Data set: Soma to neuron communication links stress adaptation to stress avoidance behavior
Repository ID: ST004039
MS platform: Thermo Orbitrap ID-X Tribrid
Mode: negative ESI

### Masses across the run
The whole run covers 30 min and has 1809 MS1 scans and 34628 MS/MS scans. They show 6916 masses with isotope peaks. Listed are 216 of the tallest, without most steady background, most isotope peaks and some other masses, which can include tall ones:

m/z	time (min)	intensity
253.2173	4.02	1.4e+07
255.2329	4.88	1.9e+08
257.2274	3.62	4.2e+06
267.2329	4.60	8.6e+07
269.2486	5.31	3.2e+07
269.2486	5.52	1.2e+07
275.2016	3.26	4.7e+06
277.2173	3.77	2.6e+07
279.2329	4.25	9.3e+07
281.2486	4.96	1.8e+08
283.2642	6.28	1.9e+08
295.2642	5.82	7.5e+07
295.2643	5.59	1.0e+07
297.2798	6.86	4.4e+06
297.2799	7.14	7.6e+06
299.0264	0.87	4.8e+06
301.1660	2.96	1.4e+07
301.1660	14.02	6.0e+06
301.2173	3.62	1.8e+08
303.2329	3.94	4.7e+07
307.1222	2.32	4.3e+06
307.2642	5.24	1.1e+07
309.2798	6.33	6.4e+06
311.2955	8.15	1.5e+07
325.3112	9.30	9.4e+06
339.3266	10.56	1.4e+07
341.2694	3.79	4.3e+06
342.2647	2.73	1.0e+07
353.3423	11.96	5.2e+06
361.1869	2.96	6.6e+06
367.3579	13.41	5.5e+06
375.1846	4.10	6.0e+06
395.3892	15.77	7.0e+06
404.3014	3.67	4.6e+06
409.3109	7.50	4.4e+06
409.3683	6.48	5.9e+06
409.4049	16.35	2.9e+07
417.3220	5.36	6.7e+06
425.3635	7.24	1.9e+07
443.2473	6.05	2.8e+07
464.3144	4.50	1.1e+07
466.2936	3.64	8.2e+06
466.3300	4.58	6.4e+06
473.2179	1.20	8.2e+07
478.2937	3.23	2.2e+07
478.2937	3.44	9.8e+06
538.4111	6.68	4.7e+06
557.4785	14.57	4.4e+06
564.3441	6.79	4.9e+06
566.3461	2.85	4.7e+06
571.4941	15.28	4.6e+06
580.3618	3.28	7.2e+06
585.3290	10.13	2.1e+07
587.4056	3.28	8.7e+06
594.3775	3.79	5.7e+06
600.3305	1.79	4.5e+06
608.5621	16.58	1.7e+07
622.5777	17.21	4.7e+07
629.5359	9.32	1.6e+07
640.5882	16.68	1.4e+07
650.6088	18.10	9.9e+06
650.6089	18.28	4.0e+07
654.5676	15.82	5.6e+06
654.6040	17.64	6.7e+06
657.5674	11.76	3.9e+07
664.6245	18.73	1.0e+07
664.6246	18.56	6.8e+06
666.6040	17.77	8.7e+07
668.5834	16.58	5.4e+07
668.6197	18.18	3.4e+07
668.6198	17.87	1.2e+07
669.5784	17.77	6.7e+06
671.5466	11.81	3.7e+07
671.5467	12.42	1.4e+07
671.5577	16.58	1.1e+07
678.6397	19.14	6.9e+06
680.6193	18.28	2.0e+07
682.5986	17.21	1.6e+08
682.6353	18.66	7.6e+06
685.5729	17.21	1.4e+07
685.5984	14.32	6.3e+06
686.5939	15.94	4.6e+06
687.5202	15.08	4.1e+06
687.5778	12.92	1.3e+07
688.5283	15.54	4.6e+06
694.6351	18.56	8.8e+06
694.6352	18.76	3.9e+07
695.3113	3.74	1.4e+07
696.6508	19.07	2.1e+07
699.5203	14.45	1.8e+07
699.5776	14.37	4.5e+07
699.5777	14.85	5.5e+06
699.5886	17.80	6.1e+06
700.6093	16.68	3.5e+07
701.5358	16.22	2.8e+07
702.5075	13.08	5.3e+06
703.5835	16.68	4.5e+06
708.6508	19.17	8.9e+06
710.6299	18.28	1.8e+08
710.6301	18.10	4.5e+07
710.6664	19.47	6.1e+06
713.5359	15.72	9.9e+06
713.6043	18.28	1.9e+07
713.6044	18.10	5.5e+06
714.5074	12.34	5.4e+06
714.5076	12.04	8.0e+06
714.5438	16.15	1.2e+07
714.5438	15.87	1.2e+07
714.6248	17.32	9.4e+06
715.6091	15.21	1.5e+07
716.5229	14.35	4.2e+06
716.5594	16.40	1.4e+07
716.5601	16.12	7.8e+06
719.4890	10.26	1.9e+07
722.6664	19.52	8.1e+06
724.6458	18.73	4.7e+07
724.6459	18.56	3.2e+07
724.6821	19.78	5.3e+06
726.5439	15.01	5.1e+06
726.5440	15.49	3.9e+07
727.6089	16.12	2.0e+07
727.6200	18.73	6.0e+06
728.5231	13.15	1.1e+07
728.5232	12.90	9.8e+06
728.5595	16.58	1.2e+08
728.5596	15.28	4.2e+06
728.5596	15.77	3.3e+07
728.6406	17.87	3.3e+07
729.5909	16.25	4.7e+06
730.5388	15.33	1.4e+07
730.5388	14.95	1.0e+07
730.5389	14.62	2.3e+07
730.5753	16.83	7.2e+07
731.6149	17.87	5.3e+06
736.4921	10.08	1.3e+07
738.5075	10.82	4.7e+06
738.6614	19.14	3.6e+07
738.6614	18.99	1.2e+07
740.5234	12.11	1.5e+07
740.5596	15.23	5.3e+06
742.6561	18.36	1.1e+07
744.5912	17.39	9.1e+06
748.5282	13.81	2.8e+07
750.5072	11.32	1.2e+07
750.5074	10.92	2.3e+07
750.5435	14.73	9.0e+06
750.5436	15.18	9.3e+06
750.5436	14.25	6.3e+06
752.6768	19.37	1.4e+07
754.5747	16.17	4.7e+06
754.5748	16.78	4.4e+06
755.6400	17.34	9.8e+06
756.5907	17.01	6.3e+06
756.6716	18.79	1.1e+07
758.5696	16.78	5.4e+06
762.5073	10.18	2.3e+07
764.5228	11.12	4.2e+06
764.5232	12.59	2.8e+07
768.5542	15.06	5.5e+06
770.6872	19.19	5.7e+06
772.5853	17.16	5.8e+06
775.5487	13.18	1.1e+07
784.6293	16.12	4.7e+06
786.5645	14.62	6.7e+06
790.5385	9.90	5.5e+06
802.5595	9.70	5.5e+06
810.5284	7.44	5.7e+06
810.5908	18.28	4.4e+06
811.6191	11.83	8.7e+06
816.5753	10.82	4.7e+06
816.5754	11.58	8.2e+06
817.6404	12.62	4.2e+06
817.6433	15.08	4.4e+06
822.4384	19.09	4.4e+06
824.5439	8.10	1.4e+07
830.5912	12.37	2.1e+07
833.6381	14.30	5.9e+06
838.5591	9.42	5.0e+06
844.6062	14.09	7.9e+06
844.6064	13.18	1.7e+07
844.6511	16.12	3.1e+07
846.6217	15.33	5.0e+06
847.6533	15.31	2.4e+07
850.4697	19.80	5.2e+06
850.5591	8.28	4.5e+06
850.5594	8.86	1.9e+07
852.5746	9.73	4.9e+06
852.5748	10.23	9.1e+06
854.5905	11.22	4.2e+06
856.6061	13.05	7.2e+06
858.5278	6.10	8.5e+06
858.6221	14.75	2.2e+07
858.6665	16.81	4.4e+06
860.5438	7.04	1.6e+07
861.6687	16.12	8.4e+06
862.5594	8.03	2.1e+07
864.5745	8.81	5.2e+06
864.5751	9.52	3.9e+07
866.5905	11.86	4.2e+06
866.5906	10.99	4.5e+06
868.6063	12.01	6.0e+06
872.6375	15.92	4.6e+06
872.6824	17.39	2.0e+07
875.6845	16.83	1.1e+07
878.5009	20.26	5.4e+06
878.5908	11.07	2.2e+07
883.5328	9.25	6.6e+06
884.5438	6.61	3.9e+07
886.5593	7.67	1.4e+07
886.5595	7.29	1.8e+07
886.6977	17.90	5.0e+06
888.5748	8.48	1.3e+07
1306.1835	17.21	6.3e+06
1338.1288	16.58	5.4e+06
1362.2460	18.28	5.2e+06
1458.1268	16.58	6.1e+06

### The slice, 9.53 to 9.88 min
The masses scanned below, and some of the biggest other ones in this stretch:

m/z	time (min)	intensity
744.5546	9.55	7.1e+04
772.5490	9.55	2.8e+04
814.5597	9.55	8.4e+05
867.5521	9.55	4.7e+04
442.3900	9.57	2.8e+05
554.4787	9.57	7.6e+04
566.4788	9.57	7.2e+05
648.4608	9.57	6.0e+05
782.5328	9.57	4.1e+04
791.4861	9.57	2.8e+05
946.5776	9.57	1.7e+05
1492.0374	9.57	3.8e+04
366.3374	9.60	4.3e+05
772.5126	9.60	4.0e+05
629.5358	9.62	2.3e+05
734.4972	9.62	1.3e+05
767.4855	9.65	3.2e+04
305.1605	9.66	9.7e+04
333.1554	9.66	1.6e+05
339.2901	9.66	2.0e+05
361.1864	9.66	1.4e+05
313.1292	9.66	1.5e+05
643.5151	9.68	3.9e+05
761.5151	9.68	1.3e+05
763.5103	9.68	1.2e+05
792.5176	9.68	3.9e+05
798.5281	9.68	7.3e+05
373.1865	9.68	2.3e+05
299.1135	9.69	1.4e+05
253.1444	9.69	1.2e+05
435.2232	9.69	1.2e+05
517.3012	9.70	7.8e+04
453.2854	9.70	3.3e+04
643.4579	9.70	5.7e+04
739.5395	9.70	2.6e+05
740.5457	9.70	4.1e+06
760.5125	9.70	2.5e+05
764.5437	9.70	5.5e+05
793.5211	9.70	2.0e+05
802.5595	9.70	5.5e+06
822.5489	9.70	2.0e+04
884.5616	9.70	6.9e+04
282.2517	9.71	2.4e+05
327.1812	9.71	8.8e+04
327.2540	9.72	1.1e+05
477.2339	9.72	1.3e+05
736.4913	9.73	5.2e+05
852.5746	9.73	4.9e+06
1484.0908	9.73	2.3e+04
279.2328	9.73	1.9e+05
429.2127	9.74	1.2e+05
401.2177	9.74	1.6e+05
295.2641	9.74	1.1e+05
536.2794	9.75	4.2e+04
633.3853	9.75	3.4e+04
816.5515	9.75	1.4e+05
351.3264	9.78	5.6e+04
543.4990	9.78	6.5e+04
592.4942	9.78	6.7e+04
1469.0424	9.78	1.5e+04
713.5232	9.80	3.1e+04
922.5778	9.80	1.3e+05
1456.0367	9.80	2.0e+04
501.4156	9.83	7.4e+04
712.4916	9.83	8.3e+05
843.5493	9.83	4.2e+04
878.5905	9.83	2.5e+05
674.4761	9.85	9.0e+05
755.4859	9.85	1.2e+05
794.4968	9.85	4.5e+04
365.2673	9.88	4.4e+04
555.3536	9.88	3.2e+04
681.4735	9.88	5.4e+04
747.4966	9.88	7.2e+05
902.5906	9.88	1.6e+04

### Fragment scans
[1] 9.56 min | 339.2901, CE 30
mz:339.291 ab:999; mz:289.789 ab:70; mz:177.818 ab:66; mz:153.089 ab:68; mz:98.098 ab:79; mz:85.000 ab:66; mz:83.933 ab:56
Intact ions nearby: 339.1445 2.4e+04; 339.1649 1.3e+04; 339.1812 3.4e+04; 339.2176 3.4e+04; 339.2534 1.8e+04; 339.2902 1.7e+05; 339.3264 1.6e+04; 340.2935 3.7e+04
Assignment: Best ion formula, uncertain: C21H39O3-.

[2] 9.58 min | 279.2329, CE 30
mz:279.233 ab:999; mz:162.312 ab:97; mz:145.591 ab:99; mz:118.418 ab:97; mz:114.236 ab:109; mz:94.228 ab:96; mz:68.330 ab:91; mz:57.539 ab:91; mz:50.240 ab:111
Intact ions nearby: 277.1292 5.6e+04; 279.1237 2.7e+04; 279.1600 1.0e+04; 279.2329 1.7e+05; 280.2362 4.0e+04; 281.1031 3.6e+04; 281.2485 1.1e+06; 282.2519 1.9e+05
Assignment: Best ion formula, uncertain: C18H31O2-. This scan alone may not settle the call.

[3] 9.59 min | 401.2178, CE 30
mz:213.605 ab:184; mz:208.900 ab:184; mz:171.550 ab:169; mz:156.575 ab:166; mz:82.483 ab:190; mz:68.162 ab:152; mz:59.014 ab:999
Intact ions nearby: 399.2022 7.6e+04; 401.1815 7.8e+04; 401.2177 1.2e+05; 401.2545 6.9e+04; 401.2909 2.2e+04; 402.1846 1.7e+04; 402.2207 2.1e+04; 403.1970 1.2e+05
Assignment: Ion formula C20H33O8-; adduct and structure open. This scan alone may not settle the call. Much of the strong signal is not assigned to this ion. The spectrum may be mixed.

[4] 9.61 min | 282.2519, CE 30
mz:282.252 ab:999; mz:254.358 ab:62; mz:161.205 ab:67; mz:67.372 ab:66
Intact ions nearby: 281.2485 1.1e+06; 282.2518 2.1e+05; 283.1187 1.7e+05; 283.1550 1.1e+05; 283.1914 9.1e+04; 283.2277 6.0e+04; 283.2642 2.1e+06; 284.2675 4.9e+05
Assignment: Best ion formula, uncertain: C18H33O2-. The selected precursor is its M+1 isotope peak.

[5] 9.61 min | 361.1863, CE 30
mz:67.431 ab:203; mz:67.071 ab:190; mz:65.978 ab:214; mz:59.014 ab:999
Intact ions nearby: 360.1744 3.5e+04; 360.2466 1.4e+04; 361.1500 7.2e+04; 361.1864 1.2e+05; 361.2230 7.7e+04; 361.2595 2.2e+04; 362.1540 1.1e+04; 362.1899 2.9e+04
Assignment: Best ion formula, uncertain: C17H29O8-. The spectrum may be mixed.
Fragment ions:
59.014 C2H3O2-

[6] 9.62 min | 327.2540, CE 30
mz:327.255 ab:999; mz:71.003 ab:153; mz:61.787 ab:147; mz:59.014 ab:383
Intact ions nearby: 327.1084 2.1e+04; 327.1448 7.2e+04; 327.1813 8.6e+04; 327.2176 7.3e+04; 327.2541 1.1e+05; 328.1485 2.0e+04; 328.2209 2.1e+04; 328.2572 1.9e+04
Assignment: Ion formula C19H35O4-; adduct and structure open. This scan alone may not settle the call. The spectrum may be mixed.
Fragment ions:
59.014 C2H3O2-
327.255 C19H35O4- (precursor)

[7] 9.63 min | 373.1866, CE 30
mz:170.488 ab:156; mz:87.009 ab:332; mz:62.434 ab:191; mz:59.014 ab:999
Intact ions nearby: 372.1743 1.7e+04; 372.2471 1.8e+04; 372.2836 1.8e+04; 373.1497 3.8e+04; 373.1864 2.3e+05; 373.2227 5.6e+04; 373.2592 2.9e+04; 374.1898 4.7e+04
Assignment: Ion formula C18H29O8-; adduct and structure open.
Fragment ions:
59.014 C2H3O2-
87.009 C3H3O3-

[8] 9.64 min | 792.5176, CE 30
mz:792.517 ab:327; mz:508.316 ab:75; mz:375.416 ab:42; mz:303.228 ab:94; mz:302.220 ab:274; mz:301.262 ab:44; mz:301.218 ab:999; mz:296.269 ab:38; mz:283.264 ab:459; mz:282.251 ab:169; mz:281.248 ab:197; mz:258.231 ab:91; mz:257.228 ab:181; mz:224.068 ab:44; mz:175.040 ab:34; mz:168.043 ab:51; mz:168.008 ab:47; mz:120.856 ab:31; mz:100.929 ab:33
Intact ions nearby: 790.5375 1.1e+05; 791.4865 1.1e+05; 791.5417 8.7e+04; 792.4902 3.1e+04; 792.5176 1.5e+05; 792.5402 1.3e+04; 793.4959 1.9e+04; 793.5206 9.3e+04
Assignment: Ion C44H75NO9P-, likely [M-H]- of C44H76NO9P; structure open. Likely class: Glycerophospholipids.
Candidates for C44H76NO9P [M-H]-, with the chance of each:
CCC=CCC=CCC=CCC=CCC=CCCCC(=O)OCC(COP(=O)(O)OCCNC(=O)CCCCC)OC(=O)CCCCCCCCCCCC: 0.11
CCC=CCC=CCC=CCC=CCC=CCCCC(=O)OC(COC(=O)CCCCCCCCCCCCCCCCC)COP(=O)(O)OCCNC=O (in silico): 0.05
CCC=CCC=CCC=CCC=CCC=CCCCC(=O)OC(COC(=O)CCCCCCCCCCCC)COP(=O)(O)OCCNC(=O)CCCCC: 0.04
CCC=CCC=CCC=CCC=CCC=CCCCC(=O)OC(COC(=O)CC)COP(=O)(O)OCCNC(=O)CCCCCCCCCCCCCCC: 0.03
other: 0.77
Fragment ions:
168.043 C4H11NO4P-
257.228 C19H29-
281.248 C18H33O2-
283.264 C18H35O2-
301.218 C20H29O2-
792.517 C44H75NO9P- (precursor)

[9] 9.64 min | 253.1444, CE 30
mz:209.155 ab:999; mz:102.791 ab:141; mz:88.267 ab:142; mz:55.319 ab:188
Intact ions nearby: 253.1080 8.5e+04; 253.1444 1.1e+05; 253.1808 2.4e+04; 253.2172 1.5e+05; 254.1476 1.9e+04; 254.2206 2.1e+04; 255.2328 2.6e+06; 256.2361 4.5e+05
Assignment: Ion C14H21O4-, likely [M-H]- of C14H22O4; structure open. This scan alone may not settle the call. The spectrum may be mixed.
Candidates for C14H22O4 [M-H]-, with the chance of each:
C=C1C(=O)OC(CCCCCCCC)C1C(=O)O: 0.23
4-methyl-2-octyl-5-oxo-2H-furan-3-carboxylic acid, CCCCCCCCC1OC(=O)C(C)=C1C(=O)O: 0.03
other: 0.74
Fragment ions:
209.155 C13H21O2-

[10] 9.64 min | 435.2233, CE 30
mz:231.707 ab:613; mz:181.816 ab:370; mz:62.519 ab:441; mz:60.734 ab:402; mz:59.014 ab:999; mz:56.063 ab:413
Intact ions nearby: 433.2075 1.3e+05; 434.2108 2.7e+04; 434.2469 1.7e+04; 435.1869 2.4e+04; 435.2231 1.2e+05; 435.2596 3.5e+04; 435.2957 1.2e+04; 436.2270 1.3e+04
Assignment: Ion formula C20H35O10-; adduct and structure open. This scan alone may not settle the call. Much of the strong signal is not assigned to this ion.

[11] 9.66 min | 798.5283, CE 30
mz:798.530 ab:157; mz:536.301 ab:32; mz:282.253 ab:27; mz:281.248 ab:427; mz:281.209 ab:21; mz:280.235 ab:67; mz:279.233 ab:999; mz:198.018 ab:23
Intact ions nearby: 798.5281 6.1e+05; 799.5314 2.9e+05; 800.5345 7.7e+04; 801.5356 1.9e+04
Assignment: Probably PS 37:3, C43H78NO10P, as [M-H]-.
Fragment ions:
279.233 C18H31O2-
281.248 C18H33O2-
798.530 C43H77NO10P- (precursor)

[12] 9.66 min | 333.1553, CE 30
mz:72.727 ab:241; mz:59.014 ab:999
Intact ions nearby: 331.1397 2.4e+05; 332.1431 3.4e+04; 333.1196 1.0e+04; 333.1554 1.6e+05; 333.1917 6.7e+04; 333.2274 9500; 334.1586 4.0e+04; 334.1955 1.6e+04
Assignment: Ion formula C15H25O8-; adduct and structure open. This scan alone may not settle the call.
Fragment ions:
59.014 C2H3O2-

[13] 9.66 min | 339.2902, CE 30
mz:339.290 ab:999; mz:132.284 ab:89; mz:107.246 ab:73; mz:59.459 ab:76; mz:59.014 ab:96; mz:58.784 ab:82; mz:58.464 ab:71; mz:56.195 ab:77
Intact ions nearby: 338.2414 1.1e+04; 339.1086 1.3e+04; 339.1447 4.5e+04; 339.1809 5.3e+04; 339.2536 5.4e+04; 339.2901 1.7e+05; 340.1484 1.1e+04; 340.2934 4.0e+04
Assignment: Ion formula C21H39O3-; adduct and structure open. This scan alone may not settle the call.

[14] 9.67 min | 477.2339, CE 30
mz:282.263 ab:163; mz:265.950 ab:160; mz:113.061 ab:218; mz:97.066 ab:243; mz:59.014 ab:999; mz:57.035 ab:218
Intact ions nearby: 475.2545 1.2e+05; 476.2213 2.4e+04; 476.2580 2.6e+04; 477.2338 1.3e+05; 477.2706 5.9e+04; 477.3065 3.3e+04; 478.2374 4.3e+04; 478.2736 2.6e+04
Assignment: Best ion formula, uncertain: C22H37O11-.
Fragment ions:
57.035 C3H5O-
59.014 C2H3O2-
97.066 C6H9O-
113.061 C6H9O2-

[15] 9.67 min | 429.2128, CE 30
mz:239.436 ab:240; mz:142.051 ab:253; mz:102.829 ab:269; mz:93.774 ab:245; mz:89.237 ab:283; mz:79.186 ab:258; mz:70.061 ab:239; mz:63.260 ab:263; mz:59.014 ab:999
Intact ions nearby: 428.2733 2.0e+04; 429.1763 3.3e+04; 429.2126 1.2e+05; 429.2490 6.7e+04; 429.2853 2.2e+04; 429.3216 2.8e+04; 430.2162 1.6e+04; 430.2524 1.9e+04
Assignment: Best ion formula, uncertain: C21H33O9-. This scan alone may not settle the call. Much of the strong signal is not assigned to this ion. The spectrum may be mixed.

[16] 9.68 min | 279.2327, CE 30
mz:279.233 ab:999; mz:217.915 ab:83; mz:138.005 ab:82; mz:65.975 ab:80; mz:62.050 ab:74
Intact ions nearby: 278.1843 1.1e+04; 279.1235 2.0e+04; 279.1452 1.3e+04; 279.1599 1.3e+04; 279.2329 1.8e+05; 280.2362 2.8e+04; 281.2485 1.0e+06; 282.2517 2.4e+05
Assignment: Best ion formula, uncertain: C18H31O2-. This scan alone may not settle the call.

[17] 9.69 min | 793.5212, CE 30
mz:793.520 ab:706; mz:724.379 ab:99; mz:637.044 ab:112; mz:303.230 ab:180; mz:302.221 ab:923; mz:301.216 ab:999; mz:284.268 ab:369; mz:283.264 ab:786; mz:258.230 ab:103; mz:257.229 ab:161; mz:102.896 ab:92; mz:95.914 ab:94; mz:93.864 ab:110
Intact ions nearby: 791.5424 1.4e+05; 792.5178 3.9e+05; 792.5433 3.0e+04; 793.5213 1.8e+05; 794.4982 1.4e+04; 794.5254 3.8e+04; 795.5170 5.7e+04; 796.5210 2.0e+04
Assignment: Best ion formula, uncertain: C44H75NO9P-. The selected precursor is its M+1 isotope peak.

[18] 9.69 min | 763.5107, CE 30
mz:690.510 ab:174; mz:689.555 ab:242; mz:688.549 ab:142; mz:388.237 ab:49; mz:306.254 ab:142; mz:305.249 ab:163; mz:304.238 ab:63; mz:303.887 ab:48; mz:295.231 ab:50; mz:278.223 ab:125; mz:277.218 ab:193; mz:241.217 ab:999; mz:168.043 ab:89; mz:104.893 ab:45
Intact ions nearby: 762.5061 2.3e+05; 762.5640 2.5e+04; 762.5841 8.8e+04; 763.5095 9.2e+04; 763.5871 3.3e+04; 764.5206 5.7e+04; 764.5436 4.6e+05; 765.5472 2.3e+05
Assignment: Probably PE 38:6, C43H74NO8P, as [M-H]-. The selected precursor is its M+1 isotope peak.

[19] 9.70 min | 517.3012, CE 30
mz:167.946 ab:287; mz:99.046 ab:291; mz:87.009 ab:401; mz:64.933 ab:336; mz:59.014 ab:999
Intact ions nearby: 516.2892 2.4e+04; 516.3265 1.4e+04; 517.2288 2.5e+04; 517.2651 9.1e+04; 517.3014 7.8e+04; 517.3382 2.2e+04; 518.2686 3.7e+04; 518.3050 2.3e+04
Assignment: Best ion formula, uncertain: C26H45O10-. Another ion of the same compound would help confirm this. The spectrum may be mixed.
Fragment ions:
59.014 C2H3O2-
87.009 C3H3O3-
99.046 C5H7O2-

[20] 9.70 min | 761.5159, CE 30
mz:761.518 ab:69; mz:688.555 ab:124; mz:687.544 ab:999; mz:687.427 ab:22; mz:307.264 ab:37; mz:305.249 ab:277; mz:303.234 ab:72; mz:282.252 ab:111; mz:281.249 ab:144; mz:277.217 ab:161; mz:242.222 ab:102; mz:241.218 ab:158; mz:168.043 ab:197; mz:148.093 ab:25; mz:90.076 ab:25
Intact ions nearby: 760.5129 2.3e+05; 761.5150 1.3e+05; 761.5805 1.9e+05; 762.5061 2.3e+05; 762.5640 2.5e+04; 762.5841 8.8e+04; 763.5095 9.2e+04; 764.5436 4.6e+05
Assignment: Ion formula C40H75NO10P-; adduct and structure open. The selected precursor is its M+1 isotope peak. The spectrum may be mixed.

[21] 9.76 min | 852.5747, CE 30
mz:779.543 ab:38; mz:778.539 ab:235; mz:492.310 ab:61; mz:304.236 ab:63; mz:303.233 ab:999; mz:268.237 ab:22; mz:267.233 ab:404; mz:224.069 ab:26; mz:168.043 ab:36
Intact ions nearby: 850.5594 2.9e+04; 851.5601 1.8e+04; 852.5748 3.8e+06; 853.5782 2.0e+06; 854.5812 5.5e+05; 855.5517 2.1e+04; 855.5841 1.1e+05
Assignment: Lipid: PC 17:1_20:4 (C45H80NO8P, [M+CH3COO]-).
Fragment ions:
267.233 C17H31O2-
303.233 C20H31O2-
492.310 C24H47NO7P-
778.539 C44H77NO8P-

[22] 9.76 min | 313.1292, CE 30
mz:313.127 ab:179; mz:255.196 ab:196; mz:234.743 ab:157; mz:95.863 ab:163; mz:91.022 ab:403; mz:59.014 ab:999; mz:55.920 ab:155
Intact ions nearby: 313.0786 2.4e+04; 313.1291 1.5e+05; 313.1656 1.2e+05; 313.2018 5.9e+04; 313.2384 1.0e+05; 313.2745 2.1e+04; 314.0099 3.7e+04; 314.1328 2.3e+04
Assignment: Best ion formula, uncertain: C15H21O7-. This scan alone may not settle the call. The spectrum may be mixed.

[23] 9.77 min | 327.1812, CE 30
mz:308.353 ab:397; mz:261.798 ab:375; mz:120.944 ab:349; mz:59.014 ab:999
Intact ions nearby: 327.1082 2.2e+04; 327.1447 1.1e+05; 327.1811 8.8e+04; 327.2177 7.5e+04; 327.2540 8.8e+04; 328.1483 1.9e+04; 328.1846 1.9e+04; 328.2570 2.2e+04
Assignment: Best ion formula, uncertain: C17H27O6-. The spectrum may be mixed.

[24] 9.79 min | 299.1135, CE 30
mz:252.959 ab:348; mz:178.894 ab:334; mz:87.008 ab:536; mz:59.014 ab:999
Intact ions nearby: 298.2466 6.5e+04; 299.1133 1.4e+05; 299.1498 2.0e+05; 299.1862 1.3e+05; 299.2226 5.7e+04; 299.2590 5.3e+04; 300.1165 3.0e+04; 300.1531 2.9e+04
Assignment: Best ion formula, uncertain: C14H19O7-. The spectrum may be mixed.
Fragment ions:
59.014 C2H3O2-
87.008 C3H3O3-

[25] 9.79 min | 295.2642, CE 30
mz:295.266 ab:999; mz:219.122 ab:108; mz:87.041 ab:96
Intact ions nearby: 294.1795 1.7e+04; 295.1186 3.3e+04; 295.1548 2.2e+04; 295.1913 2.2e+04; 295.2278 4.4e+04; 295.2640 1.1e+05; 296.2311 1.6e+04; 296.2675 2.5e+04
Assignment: Best ion formula, uncertain: C19H35O2-. This scan alone may not settle the call. The spectrum may be mixed.

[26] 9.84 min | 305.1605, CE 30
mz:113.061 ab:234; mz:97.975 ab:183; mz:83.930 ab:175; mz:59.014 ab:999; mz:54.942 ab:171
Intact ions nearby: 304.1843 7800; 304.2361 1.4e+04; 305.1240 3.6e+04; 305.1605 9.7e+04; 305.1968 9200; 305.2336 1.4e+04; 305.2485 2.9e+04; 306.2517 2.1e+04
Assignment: Best ion formula, uncertain: C14H25O7-.
Fragment ions:
59.014 C2H3O2-
113.061 C6H9O2-

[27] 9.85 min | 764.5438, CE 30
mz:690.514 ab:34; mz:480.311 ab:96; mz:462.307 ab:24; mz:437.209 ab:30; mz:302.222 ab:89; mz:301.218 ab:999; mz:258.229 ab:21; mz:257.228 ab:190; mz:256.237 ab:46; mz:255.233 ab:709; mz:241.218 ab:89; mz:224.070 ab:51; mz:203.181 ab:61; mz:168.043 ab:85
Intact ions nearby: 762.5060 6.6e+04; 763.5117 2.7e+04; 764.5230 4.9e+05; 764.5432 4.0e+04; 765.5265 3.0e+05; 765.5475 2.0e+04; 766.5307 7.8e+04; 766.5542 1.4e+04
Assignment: Ion C40H79NO10P-, likely [M+HCOO]- of C39H78NO8P; structure open. Likely class: Glycerophospholipids. This scan alone may not settle the call. The spectrum may be mixed.
Fragment ions:
168.043 C4H11NO4P-
203.181 C15H23-
224.070 C7H15NO5P-
241.218 C15H29O2-
255.233 C16H31O2-
257.228 C19H29-
301.218 C20H29O2-
480.311 C23H47NO7P-

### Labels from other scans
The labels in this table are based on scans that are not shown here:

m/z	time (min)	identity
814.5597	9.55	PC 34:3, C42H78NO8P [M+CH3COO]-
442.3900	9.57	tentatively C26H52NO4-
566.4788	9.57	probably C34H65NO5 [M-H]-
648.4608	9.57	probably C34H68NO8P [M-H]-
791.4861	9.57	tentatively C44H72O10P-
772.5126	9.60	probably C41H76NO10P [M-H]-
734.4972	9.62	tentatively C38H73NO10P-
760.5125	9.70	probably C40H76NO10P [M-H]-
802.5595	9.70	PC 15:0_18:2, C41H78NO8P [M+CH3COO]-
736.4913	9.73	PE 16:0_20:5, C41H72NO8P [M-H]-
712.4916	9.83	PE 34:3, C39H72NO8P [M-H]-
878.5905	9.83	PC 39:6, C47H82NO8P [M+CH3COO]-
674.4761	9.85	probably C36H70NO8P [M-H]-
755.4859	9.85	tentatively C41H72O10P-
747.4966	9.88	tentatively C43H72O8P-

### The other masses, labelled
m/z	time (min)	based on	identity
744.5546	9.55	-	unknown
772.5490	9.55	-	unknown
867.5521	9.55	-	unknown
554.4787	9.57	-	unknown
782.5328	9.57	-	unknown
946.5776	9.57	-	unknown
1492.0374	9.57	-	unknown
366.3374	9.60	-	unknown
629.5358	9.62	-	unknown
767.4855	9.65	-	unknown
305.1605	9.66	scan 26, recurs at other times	tentatively C14H25O7- (perhaps background, or a peak's tail)
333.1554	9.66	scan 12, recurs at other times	probably C15H25O8- (perhaps background, or a peak's tail)
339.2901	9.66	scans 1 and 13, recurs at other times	tentatively C21H39O3- (perhaps background, or a peak's tail)
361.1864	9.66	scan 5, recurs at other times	tentatively C17H29O8- (the spectrum may be mixed) (perhaps background, or a peak's tail)
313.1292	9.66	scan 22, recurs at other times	tentatively C15H21O7- (the spectrum may be mixed) (perhaps background, or a peak's tail)
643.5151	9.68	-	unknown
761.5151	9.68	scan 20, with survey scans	probably an isotope peak of 760.5125
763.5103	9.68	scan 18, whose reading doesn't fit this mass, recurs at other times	unknown (perhaps background, or a peak's tail)
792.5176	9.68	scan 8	probably C44H76NO9P [M-H]-
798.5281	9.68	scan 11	likely PS 37:3, C43H78NO10P [M-H]-
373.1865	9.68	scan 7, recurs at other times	C18H29O8- (perhaps background, or a peak's tail)
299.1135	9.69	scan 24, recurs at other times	tentatively C14H19O7- (the spectrum may be mixed) (perhaps background, or a peak's tail)
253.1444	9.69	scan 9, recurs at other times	probably C14H22O4 [M-H]- (the spectrum may be mixed) (perhaps background, or a peak's tail)
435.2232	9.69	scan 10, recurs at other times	probably C20H35O10- (the spectrum may be mixed) (perhaps background, or a peak's tail)
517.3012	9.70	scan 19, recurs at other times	tentatively C26H45O10- (the spectrum may be mixed) (perhaps background, or a peak's tail)
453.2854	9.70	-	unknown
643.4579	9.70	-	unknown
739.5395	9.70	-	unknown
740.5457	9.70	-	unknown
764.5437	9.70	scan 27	probably C39H78NO8P [M+HCOO]- (the spectrum may be mixed)
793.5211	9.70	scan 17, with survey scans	probably an isotope peak of 792.5176
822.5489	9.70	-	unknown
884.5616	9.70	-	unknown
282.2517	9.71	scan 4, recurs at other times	perhaps an isotope peak of C18H33O2- (perhaps background, or a peak's tail)
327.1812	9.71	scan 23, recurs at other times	tentatively C17H27O6- (the spectrum may be mixed) (perhaps background, or a peak's tail)
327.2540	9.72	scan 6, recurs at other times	probably C19H35O4- (the spectrum may be mixed) (perhaps background, or a peak's tail)
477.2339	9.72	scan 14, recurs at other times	tentatively C22H37O11- (perhaps background, or a peak's tail)
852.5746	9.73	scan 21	PC 17:1_20:4, C45H80NO8P [M+CH3COO]-
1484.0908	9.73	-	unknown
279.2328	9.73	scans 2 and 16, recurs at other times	tentatively C18H31O2- (perhaps background, or a peak's tail)
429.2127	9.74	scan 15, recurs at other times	tentatively C21H33O9- (the spectrum may be mixed) (perhaps background, or a peak's tail)
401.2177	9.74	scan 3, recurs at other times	probably C20H33O8- (the spectrum may be mixed) (perhaps background, or a peak's tail)
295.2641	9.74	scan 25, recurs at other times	tentatively C19H35O2- (the spectrum may be mixed) (perhaps background, or a peak's tail)
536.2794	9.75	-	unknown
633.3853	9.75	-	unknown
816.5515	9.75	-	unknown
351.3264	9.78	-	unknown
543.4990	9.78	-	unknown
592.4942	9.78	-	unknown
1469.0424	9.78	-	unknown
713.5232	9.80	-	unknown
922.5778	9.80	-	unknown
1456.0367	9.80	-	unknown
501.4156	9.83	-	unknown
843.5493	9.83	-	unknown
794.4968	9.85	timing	probably [M-H+CH3COONa]- of the molecule that gives 712.4916 (PE 34:3)
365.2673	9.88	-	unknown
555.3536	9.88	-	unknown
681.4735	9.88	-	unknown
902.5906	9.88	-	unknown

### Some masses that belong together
- At 9.83 min, 2 masses probably come from one molecule, PE 34:3 (C39H72NO8P): 712.4916 [M-H]- and 794.4968 [M-H+CH3COONa]-.